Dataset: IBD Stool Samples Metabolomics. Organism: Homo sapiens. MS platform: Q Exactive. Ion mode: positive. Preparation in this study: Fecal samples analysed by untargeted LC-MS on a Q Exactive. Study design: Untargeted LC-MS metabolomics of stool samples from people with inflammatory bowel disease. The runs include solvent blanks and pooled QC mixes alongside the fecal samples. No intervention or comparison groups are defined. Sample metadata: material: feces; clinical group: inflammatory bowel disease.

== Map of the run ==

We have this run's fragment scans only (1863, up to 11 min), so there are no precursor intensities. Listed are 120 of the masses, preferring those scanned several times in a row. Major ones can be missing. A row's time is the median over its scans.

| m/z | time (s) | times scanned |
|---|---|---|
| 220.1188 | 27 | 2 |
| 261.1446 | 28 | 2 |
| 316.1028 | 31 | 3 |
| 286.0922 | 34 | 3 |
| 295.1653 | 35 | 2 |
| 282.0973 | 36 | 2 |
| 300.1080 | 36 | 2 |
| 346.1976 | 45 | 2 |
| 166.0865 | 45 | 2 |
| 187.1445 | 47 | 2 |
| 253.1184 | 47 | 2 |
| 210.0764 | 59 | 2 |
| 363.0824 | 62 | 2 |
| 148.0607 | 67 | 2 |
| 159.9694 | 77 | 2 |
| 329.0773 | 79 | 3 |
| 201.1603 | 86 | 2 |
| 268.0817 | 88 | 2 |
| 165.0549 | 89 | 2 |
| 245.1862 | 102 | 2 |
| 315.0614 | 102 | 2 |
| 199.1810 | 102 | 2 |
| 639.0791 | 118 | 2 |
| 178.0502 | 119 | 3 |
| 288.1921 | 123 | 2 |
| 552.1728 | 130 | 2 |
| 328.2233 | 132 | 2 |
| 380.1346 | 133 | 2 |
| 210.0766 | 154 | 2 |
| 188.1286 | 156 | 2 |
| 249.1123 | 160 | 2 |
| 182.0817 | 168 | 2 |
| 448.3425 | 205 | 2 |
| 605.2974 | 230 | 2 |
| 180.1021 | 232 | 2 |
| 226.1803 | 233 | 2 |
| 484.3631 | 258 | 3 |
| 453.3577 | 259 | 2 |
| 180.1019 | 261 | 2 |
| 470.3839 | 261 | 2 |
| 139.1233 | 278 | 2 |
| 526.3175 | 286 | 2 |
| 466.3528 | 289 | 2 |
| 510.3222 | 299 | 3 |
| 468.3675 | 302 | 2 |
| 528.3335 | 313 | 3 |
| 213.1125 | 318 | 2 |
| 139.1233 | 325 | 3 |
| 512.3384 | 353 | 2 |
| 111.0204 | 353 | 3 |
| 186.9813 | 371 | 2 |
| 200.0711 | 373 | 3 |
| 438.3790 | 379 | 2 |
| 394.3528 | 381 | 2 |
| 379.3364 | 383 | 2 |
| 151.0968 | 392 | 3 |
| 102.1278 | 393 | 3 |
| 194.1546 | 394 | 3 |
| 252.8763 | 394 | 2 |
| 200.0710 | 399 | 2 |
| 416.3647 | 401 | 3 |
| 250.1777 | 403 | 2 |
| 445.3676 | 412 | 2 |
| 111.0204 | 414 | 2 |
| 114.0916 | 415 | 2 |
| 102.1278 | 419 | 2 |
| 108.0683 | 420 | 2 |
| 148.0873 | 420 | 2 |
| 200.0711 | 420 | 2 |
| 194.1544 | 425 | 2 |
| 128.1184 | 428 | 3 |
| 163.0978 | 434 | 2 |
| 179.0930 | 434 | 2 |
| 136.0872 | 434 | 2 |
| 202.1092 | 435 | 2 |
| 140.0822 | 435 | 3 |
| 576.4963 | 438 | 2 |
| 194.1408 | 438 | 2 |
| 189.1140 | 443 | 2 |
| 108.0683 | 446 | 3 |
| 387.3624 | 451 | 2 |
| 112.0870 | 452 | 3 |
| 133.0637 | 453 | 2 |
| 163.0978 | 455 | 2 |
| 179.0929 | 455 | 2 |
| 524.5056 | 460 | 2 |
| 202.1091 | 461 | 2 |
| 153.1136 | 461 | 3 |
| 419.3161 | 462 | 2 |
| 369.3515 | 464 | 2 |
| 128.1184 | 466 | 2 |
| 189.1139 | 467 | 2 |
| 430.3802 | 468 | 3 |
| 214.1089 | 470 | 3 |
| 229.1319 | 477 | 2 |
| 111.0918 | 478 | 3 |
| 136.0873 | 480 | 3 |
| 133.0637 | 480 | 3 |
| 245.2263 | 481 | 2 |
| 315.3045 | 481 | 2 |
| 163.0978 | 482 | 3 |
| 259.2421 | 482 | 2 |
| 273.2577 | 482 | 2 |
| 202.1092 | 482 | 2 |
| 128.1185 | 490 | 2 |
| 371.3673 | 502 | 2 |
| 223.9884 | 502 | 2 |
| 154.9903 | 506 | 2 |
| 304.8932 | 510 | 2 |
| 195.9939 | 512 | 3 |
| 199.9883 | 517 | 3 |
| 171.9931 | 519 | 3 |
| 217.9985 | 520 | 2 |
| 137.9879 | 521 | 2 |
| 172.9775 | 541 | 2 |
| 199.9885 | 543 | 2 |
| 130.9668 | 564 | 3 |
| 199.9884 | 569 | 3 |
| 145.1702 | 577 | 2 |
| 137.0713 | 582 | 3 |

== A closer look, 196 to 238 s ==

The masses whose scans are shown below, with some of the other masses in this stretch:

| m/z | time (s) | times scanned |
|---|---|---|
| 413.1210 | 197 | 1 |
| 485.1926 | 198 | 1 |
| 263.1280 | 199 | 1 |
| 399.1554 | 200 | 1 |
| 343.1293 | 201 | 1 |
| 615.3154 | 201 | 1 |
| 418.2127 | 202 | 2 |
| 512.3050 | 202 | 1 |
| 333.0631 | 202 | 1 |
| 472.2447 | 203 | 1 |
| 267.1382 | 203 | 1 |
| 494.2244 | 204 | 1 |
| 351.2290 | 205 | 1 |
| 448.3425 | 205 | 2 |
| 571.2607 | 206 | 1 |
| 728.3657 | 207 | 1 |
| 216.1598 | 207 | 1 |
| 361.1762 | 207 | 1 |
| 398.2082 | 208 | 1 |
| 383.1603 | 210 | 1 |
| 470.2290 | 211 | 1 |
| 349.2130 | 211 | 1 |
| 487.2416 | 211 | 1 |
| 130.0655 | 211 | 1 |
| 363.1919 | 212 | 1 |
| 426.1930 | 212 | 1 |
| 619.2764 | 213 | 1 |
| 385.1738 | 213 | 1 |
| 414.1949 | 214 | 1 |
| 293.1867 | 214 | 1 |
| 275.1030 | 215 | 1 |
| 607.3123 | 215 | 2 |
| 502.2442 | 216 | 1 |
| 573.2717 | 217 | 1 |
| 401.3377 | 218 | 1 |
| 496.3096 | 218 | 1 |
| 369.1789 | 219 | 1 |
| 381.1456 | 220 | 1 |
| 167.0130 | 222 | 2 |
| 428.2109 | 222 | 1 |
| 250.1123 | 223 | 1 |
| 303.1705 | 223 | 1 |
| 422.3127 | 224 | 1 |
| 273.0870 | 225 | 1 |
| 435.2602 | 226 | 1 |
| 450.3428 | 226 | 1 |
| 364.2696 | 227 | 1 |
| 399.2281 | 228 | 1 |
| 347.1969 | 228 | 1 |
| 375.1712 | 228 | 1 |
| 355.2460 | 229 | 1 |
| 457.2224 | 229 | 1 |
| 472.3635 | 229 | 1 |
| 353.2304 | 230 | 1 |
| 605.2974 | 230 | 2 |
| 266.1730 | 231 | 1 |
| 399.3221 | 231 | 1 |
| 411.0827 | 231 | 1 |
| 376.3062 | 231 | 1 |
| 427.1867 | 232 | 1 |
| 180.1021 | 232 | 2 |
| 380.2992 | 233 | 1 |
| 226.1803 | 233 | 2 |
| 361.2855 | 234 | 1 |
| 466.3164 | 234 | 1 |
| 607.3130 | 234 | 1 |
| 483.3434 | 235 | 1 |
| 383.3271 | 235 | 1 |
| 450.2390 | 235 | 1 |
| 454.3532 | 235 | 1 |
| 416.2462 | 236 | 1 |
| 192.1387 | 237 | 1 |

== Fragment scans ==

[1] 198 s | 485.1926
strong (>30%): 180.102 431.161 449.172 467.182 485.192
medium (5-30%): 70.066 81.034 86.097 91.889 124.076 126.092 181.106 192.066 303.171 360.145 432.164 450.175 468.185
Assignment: Best ion formula, uncertain: C25H29N2O8+. Confidence 0.77.
Peak formulas, by exact mass: 70.066 C4H8N+ | 81.034 C5H5O+ | 86.097 C5H12N+ | 124.076 C7H10NO+ | 126.092 C7H12NO+ | 180.102 C10H14NO2+ | 192.066 C10H10NO3+ | 303.171 C17H23N2O3+ | 360.145 C19H22NO6+ | 431.161 C25H23N2O5+ (3 H2O lost) | 449.172 C25H25N2O6+ (2 H2O lost) | 467.182 C25H27N2O7+ (H2O lost) | 485.192 precursor

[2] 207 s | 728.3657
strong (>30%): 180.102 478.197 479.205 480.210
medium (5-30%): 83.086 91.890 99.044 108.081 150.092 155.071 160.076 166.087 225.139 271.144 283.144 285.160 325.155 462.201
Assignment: Fragments with one fitting formula: 155.071 C8H11O3+, 150.092 C9H12NO+, 108.081 C7H10N+, 99.044 C5H7O2+, 83.086 C6H11+.

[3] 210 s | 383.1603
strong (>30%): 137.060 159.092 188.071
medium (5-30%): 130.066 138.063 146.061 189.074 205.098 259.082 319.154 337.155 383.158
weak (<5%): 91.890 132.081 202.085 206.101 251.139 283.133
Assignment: Likely formula C21H22N2O5 ([M+H]+, ion C21H23N2O5+). Confidence 0.91.
Ranked candidates for C21H22N2O5 [M+H]+: COc1ccc(CCC(=O)NC(Cc2c[nH]c3ccccc23)C(=O)O)cc1O 0.17 | COc1cc(CCC(=O)NC(Cc2c[nH]c3ccccc23)C(=O)O)ccc1O (in silico) 0.13 | other 0.70
Peak formulas, by exact mass: 130.066 C9H8N+ | 132.081 C9H10N+ | 137.060 C8H9O2+ | 146.061 C9H8NO+ | 159.092 C10H11N2+ | 188.071 C11H10NO2+ | 205.098 C11H13N2O2+ | 251.139 C13H19N2O3+ | 337.155 C20H21N2O3+ (CH2O2 lost) | 383.158 precursor

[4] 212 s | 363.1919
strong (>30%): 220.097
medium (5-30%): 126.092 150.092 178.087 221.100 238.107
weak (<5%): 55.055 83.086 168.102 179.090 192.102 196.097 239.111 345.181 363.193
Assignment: Likely formula C19H26N2O5 ([M+H]+, ion C19H27N2O5+). Confidence 0.73.
Peak formulas, by exact mass: 83.086 C6H11+ | 126.092 C7H12NO+ | 150.092 C9H12NO+ | 178.087 C10H12NO2+ | 220.097 C12H14NO3+ | 238.107 C12H16NO4+ | 345.181 C19H25N2O4+ (H2O lost) | 363.193 precursor

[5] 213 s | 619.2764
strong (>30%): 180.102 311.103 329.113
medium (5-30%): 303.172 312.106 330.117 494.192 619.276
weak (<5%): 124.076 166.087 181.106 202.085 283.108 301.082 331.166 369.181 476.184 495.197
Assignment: Likely formula C33H38N4O8 ([M+H]+, ion C33H39N4O8+). Confidence 0.93.
Peak formulas, by exact mass: 180.102 C10H14NO2+ | 303.172 C17H23N2O3+ | 311.103 C17H15N2O4+ | 329.113 C17H17N2O5+ | 369.181 C21H25N2O4+ | 494.192 C26H28N3O7+ | 619.276 precursor

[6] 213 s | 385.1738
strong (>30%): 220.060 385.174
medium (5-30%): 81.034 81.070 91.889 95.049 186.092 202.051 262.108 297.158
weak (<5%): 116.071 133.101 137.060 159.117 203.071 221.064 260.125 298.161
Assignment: Elutes with scan 4, and the two masses fit one molecule, C19H26N2O5, as [M+H]+ there and [M+Na]+ here. The ion is then C19H26N2NaO5+.
Peak formulas, by exact mass: 81.034 C5H5O+ | 81.070 C6H9+ | 95.049 C6H7O+ | 116.071 C5H10NO2+ | 133.101 C10H13+ | 137.060 C8H9O2+ | 159.117 C12H15+ | 186.092 C12H12NO+ | 202.051 C11H8NO3+ | 203.071 C12H11O3+ | 220.060 C11H10NO4+ | 260.125 C13H19NNaO3+ | 262.108 C14H16NO4+ | 297.158 C16H22N2NaO2+ (C3H4O3 lost) | 385.174 precursor

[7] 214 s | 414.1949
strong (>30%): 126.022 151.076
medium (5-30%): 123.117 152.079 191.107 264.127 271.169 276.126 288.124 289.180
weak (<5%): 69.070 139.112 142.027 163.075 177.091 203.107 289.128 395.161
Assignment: Likely formula C20H31NO6S ([M+H]+, ion C20H32NO6S+). Confidence 0.93. Class: Benzopyrans.
Ranked candidates for C20H31NO6S [M+H]+: Cc1c(O)cc2c(c1C)OC(C)(CCCC(C)C(=O)NCCS(=O)(=O)O)CC2 (in silico) 0.23 | other 0.77
Peak formulas, by exact mass: 123.117 C9H15+ | 126.022 C2H8NO3S+ | 151.076 C9H11O2+ | 163.075 C10H11O2+ | 177.091 C11H13O2+ | 191.107 C12H15O2+ | 264.127 C11H22NO4S+ | 271.169 C18H23O2+ | 276.126 C12H22NO4S+ | 289.180 C18H25O3+

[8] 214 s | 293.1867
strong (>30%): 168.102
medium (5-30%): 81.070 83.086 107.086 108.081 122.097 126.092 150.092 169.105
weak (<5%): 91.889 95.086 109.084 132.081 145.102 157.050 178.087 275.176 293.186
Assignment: Best ion formula, uncertain: C16H25N2O3+. A better scan would help confirm this. Confidence 0.89.
Peak formulas, by exact mass: 81.070 C6H9+ | 83.086 C6H11+ | 95.086 C7H11+ | 107.086 C8H11+ | 108.081 C7H10N+ | 122.097 C8H12N+ | 126.092 C7H12NO+ | 132.081 C9H10N+ | 145.102 C11H13+ | 150.092 C9H12NO+ | 168.102 C9H14NO2+ | 178.087 C10H12NO2+ | 275.176 C16H23N2O2+ (H2O lost) | 293.186 precursor

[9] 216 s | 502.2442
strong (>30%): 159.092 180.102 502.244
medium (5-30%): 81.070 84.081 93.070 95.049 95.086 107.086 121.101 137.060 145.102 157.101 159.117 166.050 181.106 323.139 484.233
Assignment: Mass differences fit H2O to 484.233. Fragments with one fitting formula: 159.117 C12H15+, 159.092 C10H11N2+, 157.101 C12H13+, 145.102 C11H13+, 121.101 C9H13+, 107.086 C8H11+, 95.086 C7H11+, 95.049 C6H7O+, 93.070 C7H9+, 84.081 C5H10N+, 81.070 C6H9+.

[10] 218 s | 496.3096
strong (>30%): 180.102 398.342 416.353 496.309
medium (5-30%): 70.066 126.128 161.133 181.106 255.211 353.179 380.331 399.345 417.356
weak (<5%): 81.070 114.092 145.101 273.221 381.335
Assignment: Likely formula C27H45NO5S ([M+H]+, ion C27H46NO5S+). Confidence 0.97. Class: Steroids and steroid derivatives.
Ranked candidates for C27H45NO5S [M+H]+: CC1CCC2(NC1)OC1CC3C4CCC5CC(OS(=O)(=O)O)CCC5(C)C4CCC3(C)C1C2C (in silico) 0.19 | other 0.81
Peak formulas, by exact mass: 70.066 C4H8N+ | 81.070 C6H9+ | 114.092 C6H12NO+ | 126.128 C8H16N+ | 145.101 C11H13+ | 161.133 C12H17+ | 180.102 C10H14NO2+ | 255.211 C19H27+ | 273.221 C19H29O+ | 353.179 C19H29O4S+ | 398.342 C27H44NO+ (H2O4S lost) | 416.353 C27H46NO2+ (SO3 lost) | 496.309 precursor

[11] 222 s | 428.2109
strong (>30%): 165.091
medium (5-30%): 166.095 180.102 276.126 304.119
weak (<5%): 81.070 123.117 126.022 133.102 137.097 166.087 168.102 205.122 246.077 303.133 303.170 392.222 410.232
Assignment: Composition C21H34NO6S+; not identified further. Confidence 1.00. Class: Benzopyrans.
Peak formulas, by exact mass: 123.117 C9H15+ | 126.022 C2H8NO3S+ | 165.091 C10H13O2+ | 180.102 C10H14NO2+ | 276.126 C12H22NO4S+

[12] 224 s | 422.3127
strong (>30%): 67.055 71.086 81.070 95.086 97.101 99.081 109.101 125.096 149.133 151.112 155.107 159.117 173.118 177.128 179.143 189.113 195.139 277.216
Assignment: Composition C21H44NO7+; not identified further. Confidence 0.97.
Peak formulas, by exact mass: 67.055 C5H7+ | 71.086 C5H11+ | 81.070 C6H9+ | 95.086 C7H11+ | 97.101 C7H13+ | 99.081 C6H11O+ | 109.101 C8H13+ | 125.096 C8H13O+ | 149.133 C11H17+ | 151.112 C10H15O+ | 155.107 C9H15O2+ | 159.117 C12H15+ | 173.118 C9H17O3+ | 177.128 C12H17O+ | 179.143 C12H19O+ | 189.113 C9H17O4+ | 195.139 C12H19O2+ | 277.216 C18H29O2+

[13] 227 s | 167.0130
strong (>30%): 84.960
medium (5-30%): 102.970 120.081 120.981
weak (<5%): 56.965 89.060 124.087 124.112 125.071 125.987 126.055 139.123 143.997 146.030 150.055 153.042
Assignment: Likely calcium adduct ion: CaC5H7N2O2+. Confidence 0.86.

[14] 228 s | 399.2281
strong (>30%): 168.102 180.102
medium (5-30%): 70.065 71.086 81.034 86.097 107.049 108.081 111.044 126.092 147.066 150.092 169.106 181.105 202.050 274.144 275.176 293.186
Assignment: Likely formula C23H30N2O4 ([M+H]+, ion C23H31N2O4+). Confidence 0.73.
Peak formulas, by exact mass: 70.065 C4H8N+ | 71.086 C5H11+ | 81.034 C5H5O+ | 86.097 C5H12N+ | 107.049 C7H7O+ | 108.081 C7H10N+ | 111.044 C6H7O2+ | 126.092 C7H12NO+ | 147.066 C6H11O4+ | 150.092 C9H12NO+ | 168.102 C9H14NO2+ | 180.102 C10H14NO2+ | 202.050 C11H8NO3+ | 274.144 C16H20NO3+ | 275.176 C16H23N2O2+ | 293.186 C16H25N2O3+

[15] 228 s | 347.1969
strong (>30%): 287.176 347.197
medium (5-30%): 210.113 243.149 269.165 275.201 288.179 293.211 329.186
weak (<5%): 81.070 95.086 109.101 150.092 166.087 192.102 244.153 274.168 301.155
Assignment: Best ion formula, uncertain: C19H27N2O4+. Confidence 0.71.
Peak formulas, by exact mass: 81.070 C6H9+ | 95.086 C7H11+ | 109.101 C8H13+ | 150.092 C9H12NO+ | 166.087 C9H12NO2+ | 192.102 C11H14NO2+ | 210.113 C11H16NO3+ | 243.149 C15H19N2O+ | 269.165 C17H21N2O+ (C2H6O3 lost) | 275.201 C18H27O2+ (CN2O2 lost) | 287.176 C17H23N2O2+ (C2H4O2 lost) | 301.155 C17H21N2O3+ (C2H6O lost) | 329.186 C19H25N2O3+ (H2O lost) | 347.197 precursor

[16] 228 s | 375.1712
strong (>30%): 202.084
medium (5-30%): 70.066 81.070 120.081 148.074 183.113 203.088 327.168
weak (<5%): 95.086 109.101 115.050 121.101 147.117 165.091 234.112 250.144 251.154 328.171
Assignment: Mass differences fit CH4S to 327.168. Fragments with one fitting formula: 120.081 C8H10N+, 81.070 C6H9+, 70.066 C4H8N+.

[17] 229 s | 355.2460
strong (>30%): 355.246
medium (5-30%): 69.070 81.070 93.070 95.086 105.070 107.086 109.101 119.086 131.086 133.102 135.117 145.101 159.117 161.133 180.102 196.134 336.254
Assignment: Fragments with one fitting formula: 161.133 C12H17+, 159.117 C12H15+, 145.101 C11H13+, 135.117 C10H15+, 133.102 C10H13+, 131.086 C10H11+, 119.086 C9H11+, 109.101 C8H13+, 107.086 C8H11+, 105.070 C8H9+, 95.086 C7H11+, 93.070 C7H9+, 81.070 C6H9+, 69.070 C5H9+.

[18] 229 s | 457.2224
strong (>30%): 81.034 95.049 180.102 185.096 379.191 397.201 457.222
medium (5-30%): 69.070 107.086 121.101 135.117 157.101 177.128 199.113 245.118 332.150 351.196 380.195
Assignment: Likely formula C26H32O7 ([M+H]+, ion C26H33O7+). Confidence 0.75.
Peak formulas, by exact mass: 69.070 C5H9+ | 81.034 C5H5O+ | 95.049 C6H7O+ | 107.086 C8H11+ | 121.101 C9H13+ | 135.117 C10H15+ | 157.101 C12H13+ | 177.128 C12H17O+ | 185.096 C13H13O+ | 199.113 C14H15O+ | 245.118 C15H17O3+ | 351.196 C23H27O3+ | 379.191 C24H27O4+ (C2H6O3 lost) | 397.201 C24H29O5+ (C2H4O2 lost) | 457.222 precursor

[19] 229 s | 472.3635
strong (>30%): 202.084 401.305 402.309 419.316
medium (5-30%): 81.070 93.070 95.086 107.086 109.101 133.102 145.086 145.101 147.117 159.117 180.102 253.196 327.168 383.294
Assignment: [M+NH4]+ of C26H46O6; a weak lead is 27-Norcholestanehexol, CC(CCC(O)C(O)CO)C1CCC2C3C(O)CC4CC(O)CCC4(C)C3CC(O)C12C or something close to it. Confidence 0.51.
Ranked candidates for C26H46O6 [M+NH4]+: 27-Norcholestanehexol, CC(CCC(O)C(O)CO)C1CCC2C3C(O)CC4CC(O)CCC4(C)C3CC(O)C12C 0.32 | other 0.68
Peak formulas, by exact mass: 81.070 C6H9+ | 93.070 C7H9+ | 95.086 C7H11+ | 107.086 C8H11+ | 109.101 C8H13+ | 133.102 C10H13+ | 145.086 C7H13O3+ | 145.101 C11H13+ | 147.117 C11H15+ | 159.117 C12H15+ | 180.102 C10H14NO2+ | 253.196 C19H25+ | 383.294 C26H39O2+ | 401.305 C26H41O3+ | 419.316 C26H43O4+ (2 H2O + NH3 lost)

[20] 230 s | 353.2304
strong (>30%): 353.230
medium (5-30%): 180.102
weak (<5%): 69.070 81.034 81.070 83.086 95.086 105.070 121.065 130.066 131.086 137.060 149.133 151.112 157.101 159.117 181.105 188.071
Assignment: Best ion formula, uncertain: C18H34NaO5+. A better scan would help confirm this.

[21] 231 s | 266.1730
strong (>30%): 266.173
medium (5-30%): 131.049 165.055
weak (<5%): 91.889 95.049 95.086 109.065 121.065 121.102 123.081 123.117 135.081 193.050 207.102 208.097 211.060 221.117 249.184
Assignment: Composition C13H25NNaO3+; not identified further. Another ion of the same compound would help confirm this.

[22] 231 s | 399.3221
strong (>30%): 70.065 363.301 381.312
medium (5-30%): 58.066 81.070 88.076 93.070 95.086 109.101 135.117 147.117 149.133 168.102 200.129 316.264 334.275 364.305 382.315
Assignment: Likely formula C22H42N2O4 ([M+H]+, ion C22H43N2O4+). Confidence 0.91.
Peak formulas, by exact mass: 58.066 C3H8N+ | 70.065 C4H8N+ | 81.070 C6H9+ | 88.076 C4H10NO+ | 93.070 C7H9+ | 95.086 C7H11+ | 109.101 C8H13+ | 135.117 C10H15+ | 147.117 C11H15+ | 149.133 C11H17+ | 168.102 C9H14NO2+ | 200.129 C10H18NO3+ | 316.264 C21H34NO+ | 334.275 C21H36NO2+ | 363.301 C22H39N2O2+ (2 H2O lost) | 381.312 C22H41N2O3+ (H2O lost)

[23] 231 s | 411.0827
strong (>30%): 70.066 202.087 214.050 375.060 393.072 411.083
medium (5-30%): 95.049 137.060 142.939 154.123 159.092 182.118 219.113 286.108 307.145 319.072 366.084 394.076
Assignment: Composition C20H15N2O8+; not identified further. A better scan would help confirm this.

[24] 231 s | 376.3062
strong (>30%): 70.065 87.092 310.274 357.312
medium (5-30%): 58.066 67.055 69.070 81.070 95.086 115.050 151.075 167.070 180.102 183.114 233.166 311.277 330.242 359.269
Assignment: Best ion formula, uncertain: C20H42NO5+. Confidence 0.78.
Peak formulas, by exact mass: 67.055 C5H7+ | 69.070 C5H9+ | 81.070 C6H9+ | 95.086 C7H11+ | 151.075 C9H11O2+ | 167.070 C9H11O3+ | 180.102 C10H14NO2+ | 310.274 C19H36NO2+

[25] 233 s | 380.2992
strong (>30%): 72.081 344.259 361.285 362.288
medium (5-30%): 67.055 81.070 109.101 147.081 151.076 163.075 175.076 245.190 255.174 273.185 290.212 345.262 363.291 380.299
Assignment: Composition C22H39N2O3+; not identified further. What was isolated is the M+1 isotope of that ion. Confidence 0.92.

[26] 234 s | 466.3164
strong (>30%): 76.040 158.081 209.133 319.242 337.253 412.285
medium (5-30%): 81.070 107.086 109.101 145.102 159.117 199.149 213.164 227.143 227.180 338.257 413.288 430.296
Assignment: Level 3: C26H43NO6 | [M+H]+ | glycocholic acid or isomer | CC(CCC(=O)NCC(=O)O)C1CCC2C3C(O)CC4CC(O)CCC4(C)C3CC(O)C12C.
Peak formulas, by exact mass: 76.040 C2H6NO2+ | 81.070 C6H9+ | 107.086 C8H11+ | 109.101 C8H13+ | 145.102 C11H13+ | 158.081 C7H12NO3+ | 159.117 C12H15+ | 199.149 C15H19+ | 209.133 C16H17+ | 213.164 C16H21+ | 227.143 C16H19O+ | 227.180 C17H23+ | 319.242 C24H31+ | 337.253 C24H33O+ | 412.285 C26H38NO3+ (3 H2O lost) | 430.296 C26H40NO4+ (2 H2O lost)

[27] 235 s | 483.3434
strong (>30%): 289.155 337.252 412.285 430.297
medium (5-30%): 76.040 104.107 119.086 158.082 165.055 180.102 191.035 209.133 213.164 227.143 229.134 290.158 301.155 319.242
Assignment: Appears at about the same time as scan 26, and together they fit one molecule, C26H43NO6, as [M+H]+ there and [M+NH4]+ here. So this ion is probably C26H47N2O6+.
Peak formulas, by exact mass: 76.040 C2H6NO2+ | 104.107 C5H14NO+ | 119.086 C9H11+ | 158.082 C7H12NO3+ | 165.055 C9H9O3+ | 180.102 C10H14NO2+ | 191.035 C10H7O4+ | 209.133 C16H17+ | 213.164 C16H21+ | 227.143 C16H19O+ | 229.134 C14H17N2O+ | 319.242 C24H31+ | 337.252 C24H33O+ | 412.285 C26H38NO3+ | 430.297 C26H40NO4+ (2 H2O + NH3 lost)

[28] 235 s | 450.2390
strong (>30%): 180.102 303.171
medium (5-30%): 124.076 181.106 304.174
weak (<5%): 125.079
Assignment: Candidate ion formulas, none certain: C26H32N3O4+ 0.79. The first would be C26H31N3O4 as [M+H]+. Assuming C26H32N3O4+: assigned ions: 303.171 C17H23N2O3+, 180.102 C10H14NO2+, 124.076 C7H10NO+.

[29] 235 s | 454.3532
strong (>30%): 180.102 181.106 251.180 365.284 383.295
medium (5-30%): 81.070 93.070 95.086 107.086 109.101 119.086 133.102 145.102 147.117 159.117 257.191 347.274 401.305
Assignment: Composition C26H48NO5+; not identified further. Confidence 0.97. Class: Steroids and steroid derivatives. A better scan would help confirm this.
Peak formulas, by exact mass: 81.070 C6H9+ | 93.070 C7H9+ | 95.086 C7H11+ | 107.086 C8H11+ | 109.101 C8H13+ | 119.086 C9H11+ | 133.102 C10H13+ | 145.102 C11H13+ | 147.117 C11H15+ | 159.117 C12H15+ | 180.102 C10H14NO2+ | 365.284 C26H37O+ | 383.295 C26H39O2+ | 401.305 C26H41O3+ (2 H2O + NH3 lost)

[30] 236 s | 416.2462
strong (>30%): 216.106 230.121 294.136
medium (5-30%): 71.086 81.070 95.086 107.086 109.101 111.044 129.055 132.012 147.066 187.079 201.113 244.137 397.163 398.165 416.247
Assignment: Candidate ion formulas, none certain: C21H38NO5S+ 0.58. The first would be C21H37NO5S as [M+H]+. Assuming C21H38NO5S+: fragment formulas: 294.136 C12H24NO5S+, 244.137 C12H22NO2S+, 230.121 C11H20NO2S+, 216.106 C10H18NO2S+, 201.113 C10H17O4+, 187.079 C9H15O2S+, 147.066 C6H11O4+, 132.012 C4H6NO2S+, 129.055 C6H9O3+, 111.044 C6H7O2+, 109.101 C8H13+, 107.086 C8H11+, 95.086 C7H11+, 81.070 C6H9+, 71.086 C5H11+.

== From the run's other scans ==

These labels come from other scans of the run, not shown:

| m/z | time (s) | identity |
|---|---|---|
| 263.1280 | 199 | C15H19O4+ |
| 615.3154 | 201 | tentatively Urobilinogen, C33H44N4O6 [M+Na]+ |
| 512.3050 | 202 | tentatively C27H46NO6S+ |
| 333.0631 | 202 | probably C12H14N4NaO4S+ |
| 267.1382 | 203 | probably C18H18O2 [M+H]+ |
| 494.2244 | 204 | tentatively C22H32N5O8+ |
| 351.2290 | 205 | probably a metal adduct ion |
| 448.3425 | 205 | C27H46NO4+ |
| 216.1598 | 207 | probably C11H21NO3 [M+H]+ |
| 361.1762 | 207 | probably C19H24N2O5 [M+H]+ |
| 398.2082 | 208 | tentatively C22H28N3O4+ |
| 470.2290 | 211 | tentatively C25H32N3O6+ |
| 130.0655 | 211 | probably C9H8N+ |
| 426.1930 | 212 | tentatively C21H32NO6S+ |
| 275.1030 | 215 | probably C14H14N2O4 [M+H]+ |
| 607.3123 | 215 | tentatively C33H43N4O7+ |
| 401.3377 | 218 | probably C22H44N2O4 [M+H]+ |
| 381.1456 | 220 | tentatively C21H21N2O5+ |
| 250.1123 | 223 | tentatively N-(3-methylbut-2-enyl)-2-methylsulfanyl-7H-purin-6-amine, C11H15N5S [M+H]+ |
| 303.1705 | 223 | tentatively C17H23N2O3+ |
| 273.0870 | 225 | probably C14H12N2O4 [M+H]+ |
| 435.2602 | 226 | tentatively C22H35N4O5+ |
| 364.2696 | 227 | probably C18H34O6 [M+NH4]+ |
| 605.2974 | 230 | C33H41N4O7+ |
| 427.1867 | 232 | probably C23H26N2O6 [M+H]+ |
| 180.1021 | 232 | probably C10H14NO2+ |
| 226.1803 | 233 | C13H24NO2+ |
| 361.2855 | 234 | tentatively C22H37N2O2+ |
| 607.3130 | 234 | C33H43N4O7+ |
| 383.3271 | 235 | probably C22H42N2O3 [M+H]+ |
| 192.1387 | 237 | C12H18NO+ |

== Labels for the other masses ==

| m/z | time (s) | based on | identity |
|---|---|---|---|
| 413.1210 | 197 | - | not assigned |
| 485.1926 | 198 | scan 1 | tentatively C25H29N2O8+ |
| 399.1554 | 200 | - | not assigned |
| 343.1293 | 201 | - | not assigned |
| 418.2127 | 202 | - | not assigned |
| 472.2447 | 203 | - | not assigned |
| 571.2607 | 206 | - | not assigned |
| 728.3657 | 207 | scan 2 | not assigned |
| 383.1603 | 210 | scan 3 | probably C21H22N2O5 [M+H]+ |
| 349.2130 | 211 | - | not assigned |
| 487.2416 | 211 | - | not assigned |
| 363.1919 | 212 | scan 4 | probably C19H26N2O5 [M+H]+ |
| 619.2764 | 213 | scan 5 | probably C33H38N4O8 [M+H]+ |
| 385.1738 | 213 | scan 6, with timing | probably [M+Na]+ of the molecule that gives 363.1919 (C19H26N2O5) |
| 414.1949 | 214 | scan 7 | probably C20H31NO6S [M+H]+ |
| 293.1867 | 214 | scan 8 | tentatively C16H25N2O3+ |
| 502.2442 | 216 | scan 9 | not assigned |
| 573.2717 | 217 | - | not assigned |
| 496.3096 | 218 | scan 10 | probably C27H45NO5S [M+H]+ |
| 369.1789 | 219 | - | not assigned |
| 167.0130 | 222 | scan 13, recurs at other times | probably a calcium adduct ion (perhaps background, or a peak's tail) |
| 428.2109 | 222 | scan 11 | C21H34NO6S+ |
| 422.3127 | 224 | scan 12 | C21H44NO7+ |
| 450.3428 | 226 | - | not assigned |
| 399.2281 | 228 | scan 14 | probably C23H30N2O4 [M+H]+ |
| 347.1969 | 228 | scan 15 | tentatively C19H27N2O4+ |
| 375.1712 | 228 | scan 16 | not assigned |
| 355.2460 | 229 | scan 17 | not assigned |
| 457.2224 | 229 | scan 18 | probably C26H32O7 [M+H]+ |
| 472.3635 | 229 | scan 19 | tentatively 27-Norcholestanehexol or an isomer, C26H46O6 [M+NH4]+ |
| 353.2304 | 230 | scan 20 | tentatively C18H34NaO5+ |
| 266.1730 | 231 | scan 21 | probably C13H25NNaO3+ |
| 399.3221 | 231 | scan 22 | probably C22H42N2O4 [M+H]+ |
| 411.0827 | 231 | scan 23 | probably C20H15N2O8+ |
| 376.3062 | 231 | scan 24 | tentatively C20H42NO5+ |
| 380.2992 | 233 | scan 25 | perhaps an isotope peak of C22H39N2O3+ |
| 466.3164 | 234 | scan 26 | tentatively glycocholic acid or an isomer, C26H43NO6 [M+H]+ |
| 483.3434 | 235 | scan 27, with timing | probably [M+NH4]+ of the molecule that gives 466.3164 (tentatively glycocholic acid or an isomer) |
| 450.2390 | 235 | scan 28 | not assigned |
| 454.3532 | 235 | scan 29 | probably C26H48NO5+ |
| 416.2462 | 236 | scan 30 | not assigned |

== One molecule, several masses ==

- At 212 s, 2 masses probably come from one molecule, C19H26N2O5: 363.1919 [M+H]+ and 385.1738 [M+Na]+.
- At 234 s, 2 masses probably come from one molecule, tentatively glycocholic acid or an isomer (C26H43NO6): 466.3164 [M+H]+ and 483.3434 [M+NH4]+.